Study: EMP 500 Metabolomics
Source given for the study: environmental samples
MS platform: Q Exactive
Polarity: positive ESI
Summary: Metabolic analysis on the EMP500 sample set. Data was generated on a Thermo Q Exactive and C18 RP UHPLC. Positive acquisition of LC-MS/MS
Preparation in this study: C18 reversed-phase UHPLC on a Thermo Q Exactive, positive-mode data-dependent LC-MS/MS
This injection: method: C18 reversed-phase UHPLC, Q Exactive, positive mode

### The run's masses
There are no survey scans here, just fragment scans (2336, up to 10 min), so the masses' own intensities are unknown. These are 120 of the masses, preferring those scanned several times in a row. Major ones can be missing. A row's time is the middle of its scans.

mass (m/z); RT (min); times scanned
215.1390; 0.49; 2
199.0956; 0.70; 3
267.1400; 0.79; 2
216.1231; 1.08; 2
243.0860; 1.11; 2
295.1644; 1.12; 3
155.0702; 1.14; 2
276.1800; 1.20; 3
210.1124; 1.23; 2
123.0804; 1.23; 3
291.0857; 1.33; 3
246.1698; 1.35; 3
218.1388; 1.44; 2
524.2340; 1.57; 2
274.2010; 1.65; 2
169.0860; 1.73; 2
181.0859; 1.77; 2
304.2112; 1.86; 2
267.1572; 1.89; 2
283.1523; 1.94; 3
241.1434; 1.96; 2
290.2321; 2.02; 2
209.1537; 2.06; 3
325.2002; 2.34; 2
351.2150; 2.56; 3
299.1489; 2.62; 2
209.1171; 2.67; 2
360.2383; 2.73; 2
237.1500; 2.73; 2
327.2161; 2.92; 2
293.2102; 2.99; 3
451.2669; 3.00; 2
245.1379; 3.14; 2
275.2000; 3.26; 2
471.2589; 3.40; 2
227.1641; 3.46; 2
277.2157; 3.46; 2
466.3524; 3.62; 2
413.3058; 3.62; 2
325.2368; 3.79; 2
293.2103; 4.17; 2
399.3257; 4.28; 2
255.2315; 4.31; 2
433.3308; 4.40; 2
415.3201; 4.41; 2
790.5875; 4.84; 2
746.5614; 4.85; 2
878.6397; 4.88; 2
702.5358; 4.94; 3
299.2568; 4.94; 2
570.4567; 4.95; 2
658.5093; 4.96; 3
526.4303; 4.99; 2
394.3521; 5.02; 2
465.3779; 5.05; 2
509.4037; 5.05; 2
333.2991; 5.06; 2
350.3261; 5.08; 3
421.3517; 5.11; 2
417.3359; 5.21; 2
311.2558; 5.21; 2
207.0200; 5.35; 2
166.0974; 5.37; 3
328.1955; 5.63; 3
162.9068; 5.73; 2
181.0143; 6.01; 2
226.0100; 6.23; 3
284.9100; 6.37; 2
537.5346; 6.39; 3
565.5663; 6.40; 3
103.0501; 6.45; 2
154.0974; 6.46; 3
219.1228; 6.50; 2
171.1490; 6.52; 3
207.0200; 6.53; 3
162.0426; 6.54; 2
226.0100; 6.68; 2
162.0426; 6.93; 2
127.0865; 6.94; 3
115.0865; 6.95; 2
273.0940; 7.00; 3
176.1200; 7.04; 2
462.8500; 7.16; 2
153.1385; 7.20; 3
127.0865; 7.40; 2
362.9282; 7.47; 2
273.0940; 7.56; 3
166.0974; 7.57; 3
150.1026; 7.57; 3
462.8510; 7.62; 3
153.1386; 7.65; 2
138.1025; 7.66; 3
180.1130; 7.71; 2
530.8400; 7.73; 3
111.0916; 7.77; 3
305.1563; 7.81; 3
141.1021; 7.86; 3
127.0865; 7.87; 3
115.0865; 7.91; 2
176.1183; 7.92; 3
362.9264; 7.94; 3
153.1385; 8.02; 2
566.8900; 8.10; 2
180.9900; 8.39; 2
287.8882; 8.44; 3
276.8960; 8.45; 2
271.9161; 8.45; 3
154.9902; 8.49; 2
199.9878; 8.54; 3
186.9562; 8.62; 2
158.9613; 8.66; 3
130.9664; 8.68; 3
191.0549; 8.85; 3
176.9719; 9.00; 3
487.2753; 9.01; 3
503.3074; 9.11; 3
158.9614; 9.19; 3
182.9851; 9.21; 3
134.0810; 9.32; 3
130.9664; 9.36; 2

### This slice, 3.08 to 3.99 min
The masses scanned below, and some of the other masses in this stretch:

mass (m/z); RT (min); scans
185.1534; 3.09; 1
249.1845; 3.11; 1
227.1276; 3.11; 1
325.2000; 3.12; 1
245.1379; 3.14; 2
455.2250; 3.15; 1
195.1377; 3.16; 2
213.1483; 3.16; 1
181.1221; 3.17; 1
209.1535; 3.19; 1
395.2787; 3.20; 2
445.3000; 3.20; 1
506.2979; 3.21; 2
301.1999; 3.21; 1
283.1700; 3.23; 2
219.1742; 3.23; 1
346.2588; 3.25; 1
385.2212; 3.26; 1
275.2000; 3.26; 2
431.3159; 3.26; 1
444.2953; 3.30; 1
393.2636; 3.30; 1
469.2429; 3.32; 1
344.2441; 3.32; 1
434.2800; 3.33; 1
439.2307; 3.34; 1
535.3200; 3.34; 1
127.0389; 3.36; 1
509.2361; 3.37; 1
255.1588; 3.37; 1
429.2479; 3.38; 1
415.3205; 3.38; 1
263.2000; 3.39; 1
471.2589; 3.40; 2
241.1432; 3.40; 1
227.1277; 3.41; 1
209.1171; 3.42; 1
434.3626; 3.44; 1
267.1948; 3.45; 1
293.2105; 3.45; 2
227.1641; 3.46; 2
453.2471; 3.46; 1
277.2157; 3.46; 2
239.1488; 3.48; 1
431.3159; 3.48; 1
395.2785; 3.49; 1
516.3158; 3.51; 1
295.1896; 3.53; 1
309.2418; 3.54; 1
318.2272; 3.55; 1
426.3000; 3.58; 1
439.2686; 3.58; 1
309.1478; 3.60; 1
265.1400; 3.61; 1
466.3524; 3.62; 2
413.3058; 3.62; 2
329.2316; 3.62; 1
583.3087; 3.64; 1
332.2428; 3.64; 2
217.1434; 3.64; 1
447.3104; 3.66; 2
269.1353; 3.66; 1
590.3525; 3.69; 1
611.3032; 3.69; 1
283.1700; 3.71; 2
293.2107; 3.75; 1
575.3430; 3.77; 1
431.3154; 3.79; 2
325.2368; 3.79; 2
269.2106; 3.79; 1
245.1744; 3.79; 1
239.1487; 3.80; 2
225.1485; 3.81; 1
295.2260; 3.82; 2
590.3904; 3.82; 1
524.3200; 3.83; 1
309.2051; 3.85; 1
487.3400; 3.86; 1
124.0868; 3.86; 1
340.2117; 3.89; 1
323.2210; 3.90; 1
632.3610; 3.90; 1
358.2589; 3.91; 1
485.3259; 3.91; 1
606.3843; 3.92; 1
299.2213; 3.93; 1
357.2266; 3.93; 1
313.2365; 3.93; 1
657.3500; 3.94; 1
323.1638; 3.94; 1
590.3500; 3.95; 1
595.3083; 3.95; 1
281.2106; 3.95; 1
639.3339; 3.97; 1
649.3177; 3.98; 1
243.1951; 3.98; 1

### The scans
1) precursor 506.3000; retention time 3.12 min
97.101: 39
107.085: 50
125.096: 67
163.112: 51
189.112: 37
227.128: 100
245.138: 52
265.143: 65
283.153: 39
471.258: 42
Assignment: Tentative composition C24H44NO10+.
Peaks: 471.258 = C24H39O9+; 283.153 = C15H23O5+; 265.143 = C15H21O4+; 245.138 = C12H21O5+; 227.128 = C12H19O4+; 189.112 = C9H17O4+; 163.112 = C11H15O+; 125.096 = C8H13O+; 107.085 = C8H11+; 97.101 = C7H13+

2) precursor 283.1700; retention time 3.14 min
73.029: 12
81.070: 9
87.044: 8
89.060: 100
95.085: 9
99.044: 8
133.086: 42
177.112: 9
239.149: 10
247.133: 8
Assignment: Low-mass fragments fit 95.085 C7H11+, 89.060 C4H9O2+, 87.044 C4H7O2+, 81.070 C6H9+, 73.029 C3H5O2+.

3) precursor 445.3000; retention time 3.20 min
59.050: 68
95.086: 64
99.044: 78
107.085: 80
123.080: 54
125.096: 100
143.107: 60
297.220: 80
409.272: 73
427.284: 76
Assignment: Tentative composition C21H41N4O6+. The call may need more than this one scan.
Peaks: 297.220 = C19H27N3+•; 143.107 = C8H15O2+; 125.096 = C8H13O+; 123.080 = C8H11O+; 107.085 = C8H11+; 99.044 = C5H7O2+; 95.086 = C7H11+; 59.050 = C3H7O+

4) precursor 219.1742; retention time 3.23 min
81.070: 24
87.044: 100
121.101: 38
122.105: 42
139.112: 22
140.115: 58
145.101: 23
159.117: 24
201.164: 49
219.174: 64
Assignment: The ion is C15H23O+.
Peaks: 219.174 = precursor; 201.164 = C15H21+; 159.117 = C12H15+; 145.101 = C11H13+; 139.112 = C9H15O+; 121.101 = C9H13+; 81.070 = C6H9+

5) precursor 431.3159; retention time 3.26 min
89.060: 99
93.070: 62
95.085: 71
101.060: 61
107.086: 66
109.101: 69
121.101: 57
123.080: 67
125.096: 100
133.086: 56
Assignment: Tentative composition C27H43O4+.
Peaks: 125.096 = C8H13O+; 123.080 = C8H11O+; 121.101 = C9H13+; 109.101 = C8H13+; 107.086 = C8H11+; 101.060 = C5H9O2+; 95.085 = C7H11+; 93.070 = C7H9+

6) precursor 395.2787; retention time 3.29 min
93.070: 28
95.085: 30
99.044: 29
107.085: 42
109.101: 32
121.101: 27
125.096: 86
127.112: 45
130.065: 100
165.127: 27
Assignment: The ion is C23H39O5+.
Peaks: 165.127 = C11H17O+; 127.112 = C8H15O+; 125.096 = C8H13O+; 121.101 = C9H13+; 109.101 = C8H13+; 107.085 = C8H11+; 99.044 = C5H7O2+; 95.085 = C7H11+; 93.070 = C7H9+

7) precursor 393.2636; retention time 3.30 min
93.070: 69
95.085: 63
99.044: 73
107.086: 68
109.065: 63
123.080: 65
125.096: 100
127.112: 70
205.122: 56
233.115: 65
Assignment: The ion is C23H37O5+. This scan alone may not settle the call.
Peaks: 205.122 = C13H17O2+; 127.112 = C8H15O+; 125.096 = C8H13O+; 123.080 = C8H11O+; 109.065 = C7H9O+; 107.086 = C8H11+; 99.044 = C5H7O2+; 95.085 = C7H11+; 93.070 = C7H9+

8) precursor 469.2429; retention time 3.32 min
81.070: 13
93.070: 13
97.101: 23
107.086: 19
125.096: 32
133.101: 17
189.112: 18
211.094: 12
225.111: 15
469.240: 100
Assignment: Tentative composition C22H38NaO9+.
Peaks: 469.240 = precursor; 225.111 = C10H18NaO4+; 211.094 = C9H16NaO4+; 189.112 = C9H17O4+; 133.101 = C10H13+; 125.096 = C8H13O+; 107.086 = C8H11+; 97.101 = C7H13+; 93.070 = C7H9+; 81.070 = C6H9+

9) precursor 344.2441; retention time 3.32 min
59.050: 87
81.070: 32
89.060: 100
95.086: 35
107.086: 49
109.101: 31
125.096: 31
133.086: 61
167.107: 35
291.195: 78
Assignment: C18H34NO5+; most likely C18H30O5 as [M+NH4]+. No structure assigned.
Peaks: 291.195 = C18H27O3+; 167.107 = C10H15O2+; 125.096 = C8H13O+; 109.101 = C8H13+; 107.086 = C8H11+; 95.086 = C7H11+; 81.070 = C6H9+; 59.050 = C3H7O+

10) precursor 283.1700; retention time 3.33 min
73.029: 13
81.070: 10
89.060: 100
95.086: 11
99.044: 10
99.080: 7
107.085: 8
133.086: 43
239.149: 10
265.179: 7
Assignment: Low-mass fragments fit 107.085 C8H11+, 95.086 C7H11+, 89.060 C4H9O2+, 81.070 C6H9+, 73.029 C3H5O2+.

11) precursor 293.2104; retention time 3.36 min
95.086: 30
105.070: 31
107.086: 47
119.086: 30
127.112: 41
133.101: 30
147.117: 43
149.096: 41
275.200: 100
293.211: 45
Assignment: The ion is C18H29O3+.
Peaks: 293.211 = precursor; 275.200 = C18H27O2+; 149.096 = C10H13O+; 147.117 = C11H15+; 133.101 = C10H13+; 127.112 = C8H15O+; 119.086 = C9H11+; 107.086 = C8H11+; 105.070 = C8H9+; 95.086 = C7H11+

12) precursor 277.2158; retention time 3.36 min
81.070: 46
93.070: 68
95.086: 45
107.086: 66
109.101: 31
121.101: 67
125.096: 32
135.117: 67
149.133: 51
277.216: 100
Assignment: The ion is C18H29O2+.
Peaks: 277.216 = precursor; 149.133 = C11H17+; 135.117 = C10H15+; 125.096 = C8H13O+; 121.101 = C9H13+; 109.101 = C8H13+; 107.086 = C8H11+; 95.086 = C7H11+; 93.070 = C7H9+; 81.070 = C6H9+

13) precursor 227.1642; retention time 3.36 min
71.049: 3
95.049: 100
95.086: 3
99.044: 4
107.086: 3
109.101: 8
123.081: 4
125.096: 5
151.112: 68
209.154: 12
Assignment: The ion is C13H23O3+.
Peaks: 209.154 = C13H21O2+; 151.112 = C10H15O+; 125.096 = C8H13O+; 109.101 = C8H13+; 99.044 = C5H7O2+; 95.049 = C6H7O+

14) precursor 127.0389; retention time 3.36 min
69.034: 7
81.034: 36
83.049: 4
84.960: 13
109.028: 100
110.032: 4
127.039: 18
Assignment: The ion is C6H7O3+.
Peaks: 127.039 = precursor; 109.028 = C6H5O2+; 81.034 = C5H5O+; 69.034 = C4H5O+

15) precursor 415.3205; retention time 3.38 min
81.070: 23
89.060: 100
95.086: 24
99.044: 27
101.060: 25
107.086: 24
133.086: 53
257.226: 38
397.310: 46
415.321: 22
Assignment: The ion is C27H43O3+.
Peaks: 415.321 = precursor; 397.310 = C27H41O2+; 257.226 = C19H29+; 107.086 = C8H11+; 101.060 = C5H9O2+; 99.044 = C5H7O2+; 95.086 = C7H11+; 81.070 = C6H9+

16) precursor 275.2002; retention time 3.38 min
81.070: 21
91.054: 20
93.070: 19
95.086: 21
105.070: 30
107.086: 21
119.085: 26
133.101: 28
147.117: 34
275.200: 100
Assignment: The ion is C18H27O2+.
Peaks: 275.200 = precursor; 147.117 = C11H15+; 133.101 = C10H13+; 119.085 = C9H11+; 107.086 = C8H11+; 105.070 = C8H9+; 95.086 = C7H11+; 93.070 = C7H9+; 91.054 = C7H7+; 81.070 = C6H9+

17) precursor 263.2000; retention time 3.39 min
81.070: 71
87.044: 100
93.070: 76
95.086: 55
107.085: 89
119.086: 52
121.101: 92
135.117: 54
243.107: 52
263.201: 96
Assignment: Tentatively the lipid FA 17:3;O (C17H28O3, [M+H-H2O]+).
Peaks: 263.201 = precursor; 135.117 = C10H15+; 121.101 = C9H13+; 119.086 = C9H11+; 107.085 = C8H11+; 95.086 = C7H11+; 93.070 = C7H9+; 87.044 = C4H7O2+; 81.070 = C6H9+

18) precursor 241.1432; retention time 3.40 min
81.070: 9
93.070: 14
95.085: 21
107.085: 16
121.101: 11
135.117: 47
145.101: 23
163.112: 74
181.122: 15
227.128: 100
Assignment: C13H21O4+; most likely C13H20O4 as [M+H]+. No structure assigned.
Peaks: 227.128 = C12H19O4+; 181.122 = C11H17O2+; 163.112 = C11H15O+; 145.101 = C11H13+; 135.117 = C10H15+; 121.101 = C9H13+; 107.085 = C8H11+; 95.085 = C7H11+; 93.070 = C7H9+; 81.070 = C6H9+

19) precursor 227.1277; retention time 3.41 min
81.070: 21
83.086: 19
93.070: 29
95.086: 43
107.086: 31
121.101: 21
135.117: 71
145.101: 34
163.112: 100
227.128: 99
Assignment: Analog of Dodecanedioic acid (O=C(O)CCCCCCCCCCC(=O)O); mass difference -4.0313, -H4. That gives C12H18O4 ([M+H]+). Probably four fewer hydrogens (two more double bonds or rings); the site is not known. The link is tentative.
Peaks: 227.128 = precursor; 163.112 = C11H15O+; 145.101 = C11H13+; 135.117 = C10H15+; 121.101 = C9H13+; 107.086 = C8H11+; 95.086 = C7H11+; 93.070 = C7H9+; 83.086 = C6H11+; 81.070 = C6H9+

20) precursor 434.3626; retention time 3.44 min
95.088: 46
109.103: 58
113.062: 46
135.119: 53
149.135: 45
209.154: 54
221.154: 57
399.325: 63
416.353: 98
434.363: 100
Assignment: The ion is C27H48NO3+. This scan alone may not settle the call. Much of the strong signal is not assigned to this ion.

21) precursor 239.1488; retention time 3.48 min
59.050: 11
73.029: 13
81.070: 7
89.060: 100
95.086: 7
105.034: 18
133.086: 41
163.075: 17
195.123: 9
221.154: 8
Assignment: Tentatively pentaethylene glycol, OCCOCCOCCOCCOCCO (C10H22O6, [M+H]+).
Peaks: 195.123 = C8H19O5+; 133.086 = C6H13O3+; 105.034 = C7H5O+; 95.086 = C7H11+; 89.060 = C4H9O2+; 81.070 = C6H9+; 73.029 = C3H5O2+; 59.050 = C3H7O+
Ranked candidates for C10H22O6 [M+H]+: pentaethylene glycol, OCCOCCOCCOCCOCCO 0.64; not listed 0.36

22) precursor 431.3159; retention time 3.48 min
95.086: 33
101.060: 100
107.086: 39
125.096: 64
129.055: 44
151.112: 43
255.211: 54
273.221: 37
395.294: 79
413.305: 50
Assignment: The ion is C27H43O4+. This scan alone may not settle the call.
Peaks: 413.305 = C27H41O3+; 395.294 = C27H39O2+; 273.221 = C19H29O+; 255.211 = C19H27+; 151.112 = C10H15O+; 129.055 = C6H9O3+; 125.096 = C8H13O+; 107.086 = C8H11+; 101.060 = C5H9O2+; 95.086 = C7H11+

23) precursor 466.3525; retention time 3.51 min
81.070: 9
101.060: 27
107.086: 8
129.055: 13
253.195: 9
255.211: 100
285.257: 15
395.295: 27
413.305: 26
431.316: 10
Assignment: C27H48NO5+; most likely C27H44O5 as [M+NH4]+. No structure assigned.
Peaks: 431.316 = C27H43O4+; 413.305 = C27H41O3+; 395.295 = C27H39O2+; 285.257 = C21H33+; 255.211 = C19H27+; 253.195 = C19H25+; 129.055 = C6H9O3+; 107.086 = C8H11+; 101.060 = C5H9O2+; 81.070 = C6H9+

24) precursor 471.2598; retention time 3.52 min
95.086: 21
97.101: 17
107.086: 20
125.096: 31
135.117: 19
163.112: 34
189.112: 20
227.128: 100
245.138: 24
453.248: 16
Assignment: C24H39O9+; most likely C24H38O9 as [M+H]+. No structure assigned.
Peaks: 453.248 = C24H37O8+; 245.138 = C12H21O5+; 227.128 = C12H19O4+; 189.112 = C9H17O4+; 163.112 = C11H15O+; 135.117 = C10H15+; 125.096 = C8H13O+; 107.086 = C8H11+; 97.101 = C7H13+; 95.086 = C7H11+

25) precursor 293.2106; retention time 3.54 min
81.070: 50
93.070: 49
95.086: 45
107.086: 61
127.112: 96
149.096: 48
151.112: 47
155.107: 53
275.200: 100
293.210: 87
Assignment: The ion is C18H29O3+.
Peaks: 293.210 = precursor; 275.200 = C18H27O2+; 155.107 = C9H15O2+; 151.112 = C10H15O+; 149.096 = C10H13O+; 127.112 = C8H15O+; 107.086 = C8H11+; 95.086 = C7H11+; 93.070 = C7H9+; 81.070 = C6H9+

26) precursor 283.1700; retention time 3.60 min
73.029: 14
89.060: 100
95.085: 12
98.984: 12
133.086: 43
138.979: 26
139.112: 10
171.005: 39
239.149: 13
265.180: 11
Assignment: Low-mass fragments fit 95.085 C7H11+, 89.060 C4H9O2+, 73.029 C3H5O2+.

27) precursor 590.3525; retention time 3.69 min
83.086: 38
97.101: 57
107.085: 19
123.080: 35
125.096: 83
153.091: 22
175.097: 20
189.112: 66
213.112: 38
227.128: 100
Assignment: Low-mass fragments fit 107.085 C8H11+, 97.101 C7H13+, 83.086 C6H11+. Formula candidates: C29H52NO11+, score 0.31.

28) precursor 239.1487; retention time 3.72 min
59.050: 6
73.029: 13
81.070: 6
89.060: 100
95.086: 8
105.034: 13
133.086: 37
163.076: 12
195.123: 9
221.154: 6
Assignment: Tentatively pentaethylene glycol, OCCOCCOCCOCCOCCO (C10H22O6, [M+H]+).
Peaks: 195.123 = C8H19O5+; 133.086 = C6H13O3+; 105.034 = C7H5O+; 95.086 = C7H11+; 89.060 = C4H9O2+; 81.070 = C6H9+; 73.029 = C3H5O2+; 59.050 = C3H7O+
Ranked candidates for C10H22O6 [M+H]+: pentaethylene glycol, OCCOCCOCCOCCOCCO 0.64; not listed 0.36

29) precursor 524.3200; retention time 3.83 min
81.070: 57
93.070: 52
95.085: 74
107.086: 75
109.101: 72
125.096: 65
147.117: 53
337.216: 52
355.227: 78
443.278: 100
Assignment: Tentative composition C28H46NO8+.
Peaks: 443.278 = C27H39O5+; 147.117 = C11H15+; 125.096 = C8H13O+; 109.101 = C8H13+; 107.086 = C8H11+; 95.085 = C7H11+; 93.070 = C7H9+; 81.070 = C6H9+

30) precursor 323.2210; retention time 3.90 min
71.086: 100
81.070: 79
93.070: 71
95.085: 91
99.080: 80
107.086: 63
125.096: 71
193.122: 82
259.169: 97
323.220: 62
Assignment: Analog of FA 18:3;O; mass difference +27.9949, +CO. Ion C19H31O4+, neutral C19H30O4. The scaffold is a hypothesis.
Peaks: 323.220 = precursor; 193.122 = C12H17O2+; 125.096 = C8H13O+; 107.086 = C8H11+; 99.080 = C6H11O+; 95.085 = C7H11+; 93.070 = C7H9+; 81.070 = C6H9+; 71.086 = C5H11+

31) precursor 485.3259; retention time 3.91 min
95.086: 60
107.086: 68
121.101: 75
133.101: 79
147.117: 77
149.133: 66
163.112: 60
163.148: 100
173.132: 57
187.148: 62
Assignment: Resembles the [M+H]+ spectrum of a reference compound (C=C(C)C1CCC2(C(=O)O)CCC3(C)C(CCC4C5(C)CCC(=O)C(C)(C)C5C(O)CC43C)C12, m/z 471.3469); the precursor differs by +O -H2. So [M+H]+ of C30H44O5. Treat the relationship as a lead only.
Peaks: 187.148 = C14H19+; 173.132 = C13H17+; 163.148 = C12H19+; 163.112 = C11H15O+; 149.133 = C11H17+; 147.117 = C11H15+; 133.101 = C10H13+; 121.101 = C9H13+; 107.086 = C8H11+; 95.086 = C7H11+

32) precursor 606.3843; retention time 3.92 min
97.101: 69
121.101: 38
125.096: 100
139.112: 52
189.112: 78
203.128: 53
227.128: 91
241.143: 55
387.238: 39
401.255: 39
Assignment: Tentative composition C30H56NO11+.
Peaks: 401.255 = C21H37O7+; 387.238 = C20H35O7+; 241.143 = C13H21O4+; 227.128 = C12H19O4+; 203.128 = C10H19O4+; 189.112 = C9H17O4+; 139.112 = C9H15O+; 125.096 = C8H13O+; 121.101 = C9H13+; 97.101 = C7H13+

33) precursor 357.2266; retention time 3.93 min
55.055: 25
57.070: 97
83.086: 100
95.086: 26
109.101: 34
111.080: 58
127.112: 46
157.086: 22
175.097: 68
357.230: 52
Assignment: Formula candidates: C19H33O6+, score 0.75. If right, neutral C19H32O6, [M+H]+. If C19H33O6+: peaks explained: 175.097 C8H15O4+, 157.086 C8H13O3+, 127.112 C8H15O+, 111.080 C7H11O+, 109.101 C8H13+, 95.086 C7H11+, 83.086 C6H11+, 57.070 C4H9+, 55.055 C4H7+.

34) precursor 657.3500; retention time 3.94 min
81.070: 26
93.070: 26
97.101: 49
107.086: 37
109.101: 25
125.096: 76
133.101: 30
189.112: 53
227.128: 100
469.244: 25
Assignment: C33H53O13+; most likely C33H52O13 as [M+H]+. No structure assigned. This scan alone may not settle the call.
Peaks: 469.244 = C24H37O9+; 227.128 = C12H19O4+; 189.112 = C9H17O4+; 133.101 = C10H13+; 125.096 = C8H13O+; 109.101 = C8H13+; 107.086 = C8H11+; 97.101 = C7H13+; 93.070 = C7H9+; 81.070 = C6H9+

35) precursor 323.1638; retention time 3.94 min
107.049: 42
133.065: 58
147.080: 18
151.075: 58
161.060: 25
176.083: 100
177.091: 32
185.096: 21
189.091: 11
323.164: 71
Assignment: Formula candidates: C21H23O3+, score 0.85. If C21H23O3+: fragments: 189.091 C12H13O2+, 185.096 C13H13O+, 177.091 C11H13O2+, 161.060 C10H9O2+, 151.075 C9H11O2+, 147.080 C10H11O+, 133.065 C9H9O+, 107.049 C7H7O+.

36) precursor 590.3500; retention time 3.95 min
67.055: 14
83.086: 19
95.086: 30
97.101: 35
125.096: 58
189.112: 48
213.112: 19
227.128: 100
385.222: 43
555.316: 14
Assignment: Low-mass fragments fit 97.101 C7H13+, 95.086 C7H11+, 83.086 C6H11+, 67.055 C5H7+. Formula candidates: C29H52NO11+, score 0.11.

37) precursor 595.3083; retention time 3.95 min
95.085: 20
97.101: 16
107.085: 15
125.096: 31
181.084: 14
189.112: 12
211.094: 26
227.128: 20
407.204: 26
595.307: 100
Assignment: Low-mass fragments fit 107.085 C8H11+, 97.101 C7H13+, 95.085 C7H11+. Formula candidates: C29H48NaO11+, score 0.13.

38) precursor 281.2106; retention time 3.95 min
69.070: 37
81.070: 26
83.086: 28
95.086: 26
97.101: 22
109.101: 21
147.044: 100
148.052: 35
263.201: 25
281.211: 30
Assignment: Tentative composition C17H29O3+.
Peaks: 281.211 = precursor; 263.201 = C17H27O2+; 109.101 = C8H13+; 97.101 = C7H13+; 95.086 = C7H11+; 83.086 = C6H11+; 81.070 = C6H9+; 69.070 = C5H9+

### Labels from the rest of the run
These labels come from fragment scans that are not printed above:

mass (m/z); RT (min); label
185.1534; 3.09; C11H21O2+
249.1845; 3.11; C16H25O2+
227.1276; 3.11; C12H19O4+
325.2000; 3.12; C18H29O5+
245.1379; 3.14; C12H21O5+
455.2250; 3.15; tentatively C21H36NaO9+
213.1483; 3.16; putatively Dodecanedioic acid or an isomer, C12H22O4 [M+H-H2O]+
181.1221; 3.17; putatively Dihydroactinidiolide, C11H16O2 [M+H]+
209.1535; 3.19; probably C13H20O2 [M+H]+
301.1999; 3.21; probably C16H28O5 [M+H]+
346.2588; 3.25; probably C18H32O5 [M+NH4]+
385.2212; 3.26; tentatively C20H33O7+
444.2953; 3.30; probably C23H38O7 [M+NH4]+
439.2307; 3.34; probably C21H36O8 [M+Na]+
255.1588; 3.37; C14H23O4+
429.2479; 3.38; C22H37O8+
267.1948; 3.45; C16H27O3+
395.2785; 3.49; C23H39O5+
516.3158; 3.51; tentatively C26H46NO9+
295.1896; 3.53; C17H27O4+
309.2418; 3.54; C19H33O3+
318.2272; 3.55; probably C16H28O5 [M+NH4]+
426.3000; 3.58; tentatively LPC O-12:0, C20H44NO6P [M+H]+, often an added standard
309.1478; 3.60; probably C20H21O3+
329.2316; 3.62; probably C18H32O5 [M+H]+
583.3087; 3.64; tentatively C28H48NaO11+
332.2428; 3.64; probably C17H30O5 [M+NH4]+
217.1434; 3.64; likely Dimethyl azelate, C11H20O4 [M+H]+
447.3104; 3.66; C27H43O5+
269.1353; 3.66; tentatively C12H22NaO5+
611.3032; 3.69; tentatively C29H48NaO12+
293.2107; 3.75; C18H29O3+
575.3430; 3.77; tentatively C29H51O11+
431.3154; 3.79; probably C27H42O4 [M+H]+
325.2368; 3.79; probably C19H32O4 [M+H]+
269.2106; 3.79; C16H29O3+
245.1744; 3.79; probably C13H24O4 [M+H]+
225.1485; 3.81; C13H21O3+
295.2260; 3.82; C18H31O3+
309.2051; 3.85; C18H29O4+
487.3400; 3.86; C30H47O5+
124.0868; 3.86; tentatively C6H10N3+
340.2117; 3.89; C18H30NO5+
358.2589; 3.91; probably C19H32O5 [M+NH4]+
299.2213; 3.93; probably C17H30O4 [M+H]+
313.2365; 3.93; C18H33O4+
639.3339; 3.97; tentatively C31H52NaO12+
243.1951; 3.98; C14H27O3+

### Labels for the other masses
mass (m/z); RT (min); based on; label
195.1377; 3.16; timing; probably [M+H-2H2O]+ of the molecule that gives 213.1483 (putatively Dodecanedioic acid or an isomer)
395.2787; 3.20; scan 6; C23H39O5+
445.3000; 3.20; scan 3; tentatively C21H41N4O6+
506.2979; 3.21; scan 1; tentatively C24H44NO10+
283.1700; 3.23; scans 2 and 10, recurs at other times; not assigned (perhaps background, or a peak's tail)
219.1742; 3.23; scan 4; C15H23O+
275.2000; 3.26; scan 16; C18H27O2+
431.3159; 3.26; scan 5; tentatively C27H43O4+
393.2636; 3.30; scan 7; probably C23H37O5+
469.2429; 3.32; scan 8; tentatively C22H38NaO9+
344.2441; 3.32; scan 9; probably C18H30O5 [M+NH4]+
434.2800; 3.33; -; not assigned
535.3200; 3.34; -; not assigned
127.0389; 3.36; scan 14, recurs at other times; C6H7O3+ (perhaps background, or a peak's tail)
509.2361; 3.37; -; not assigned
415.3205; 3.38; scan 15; C27H43O3+
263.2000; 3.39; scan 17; tentatively FA 17:3;O, C17H28O3 [M+H-H2O]+
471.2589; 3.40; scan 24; probably C24H38O9 [M+H]+
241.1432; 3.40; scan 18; probably C13H20O4 [M+H]+
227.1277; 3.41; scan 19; probably C12H18O4 [M+H]+
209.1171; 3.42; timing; probably [M+H-H2O]+ of the molecule that gives 227.1277 (C12H18O4)
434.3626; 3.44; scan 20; probably C27H48NO3+ (the spectrum may be mixed)
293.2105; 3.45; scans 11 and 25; C18H29O3+
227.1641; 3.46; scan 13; C13H23O3+
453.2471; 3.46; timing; probably [2M+H]+ of the molecule that gives 227.1277 (C12H18O4)
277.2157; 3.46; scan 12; C18H29O2+
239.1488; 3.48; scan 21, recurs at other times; tentatively pentaethylene glycol, C10H22O6 [M+H]+, usually a lab contaminant (perhaps background, or a peak's tail)
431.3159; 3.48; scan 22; probably C27H43O4+
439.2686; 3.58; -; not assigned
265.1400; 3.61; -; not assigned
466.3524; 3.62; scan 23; probably C27H44O5 [M+NH4]+
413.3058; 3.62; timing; probably [M+H-2H2O]+ of the molecule that gives 466.3524 (C27H44O5)
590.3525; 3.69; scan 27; not assigned
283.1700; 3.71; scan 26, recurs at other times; not assigned (perhaps background, or a peak's tail)
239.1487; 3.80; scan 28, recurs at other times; tentatively pentaethylene glycol, C10H22O6 [M+H]+, usually a lab contaminant (perhaps background, or a peak's tail)
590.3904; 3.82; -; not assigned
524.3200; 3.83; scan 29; tentatively C28H46NO8+
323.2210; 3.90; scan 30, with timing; probably [M+H-H2O]+ of the molecule that gives 358.2589 (C19H32O5)
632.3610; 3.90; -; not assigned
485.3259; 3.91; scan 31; probably C30H44O5 [M+H]+
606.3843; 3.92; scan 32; tentatively C30H56NO11+
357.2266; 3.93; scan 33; not assigned
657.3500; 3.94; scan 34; probably C33H52O13 [M+H]+
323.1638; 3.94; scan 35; not assigned
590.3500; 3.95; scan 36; not assigned
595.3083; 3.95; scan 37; not assigned
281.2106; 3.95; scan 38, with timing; probably [M+H-H2O]+ of the molecule that gives 299.2213 (C17H30O4)
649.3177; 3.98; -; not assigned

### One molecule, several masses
- At 3.16 min, 2 masses probably come from one molecule, putatively Dodecanedioic acid or an isomer (C12H22O4): 213.1483 [M+H-H2O]+ and 195.1377 [M+H-2H2O]+.
- At 3.41 min, 3 masses probably come from one molecule, C12H18O4: 227.1277 [M+H]+, 209.1171 [M+H-H2O]+ and 453.2471 [2M+H]+.
- At 3.62 min, 2 masses probably come from one molecule, C27H44O5: 466.3524 [M+NH4]+ and 413.3058 [M+H-2H2O]+.
- At 3.91 min, 2 masses probably come from one molecule, C19H32O5: 358.2589 [M+NH4]+ and 323.2210 [M+H-H2O]+.
- At 3.93 min, 2 masses probably come from one molecule, C17H30O4: 299.2213 [M+H]+ and 281.2106 [M+H-H2O]+.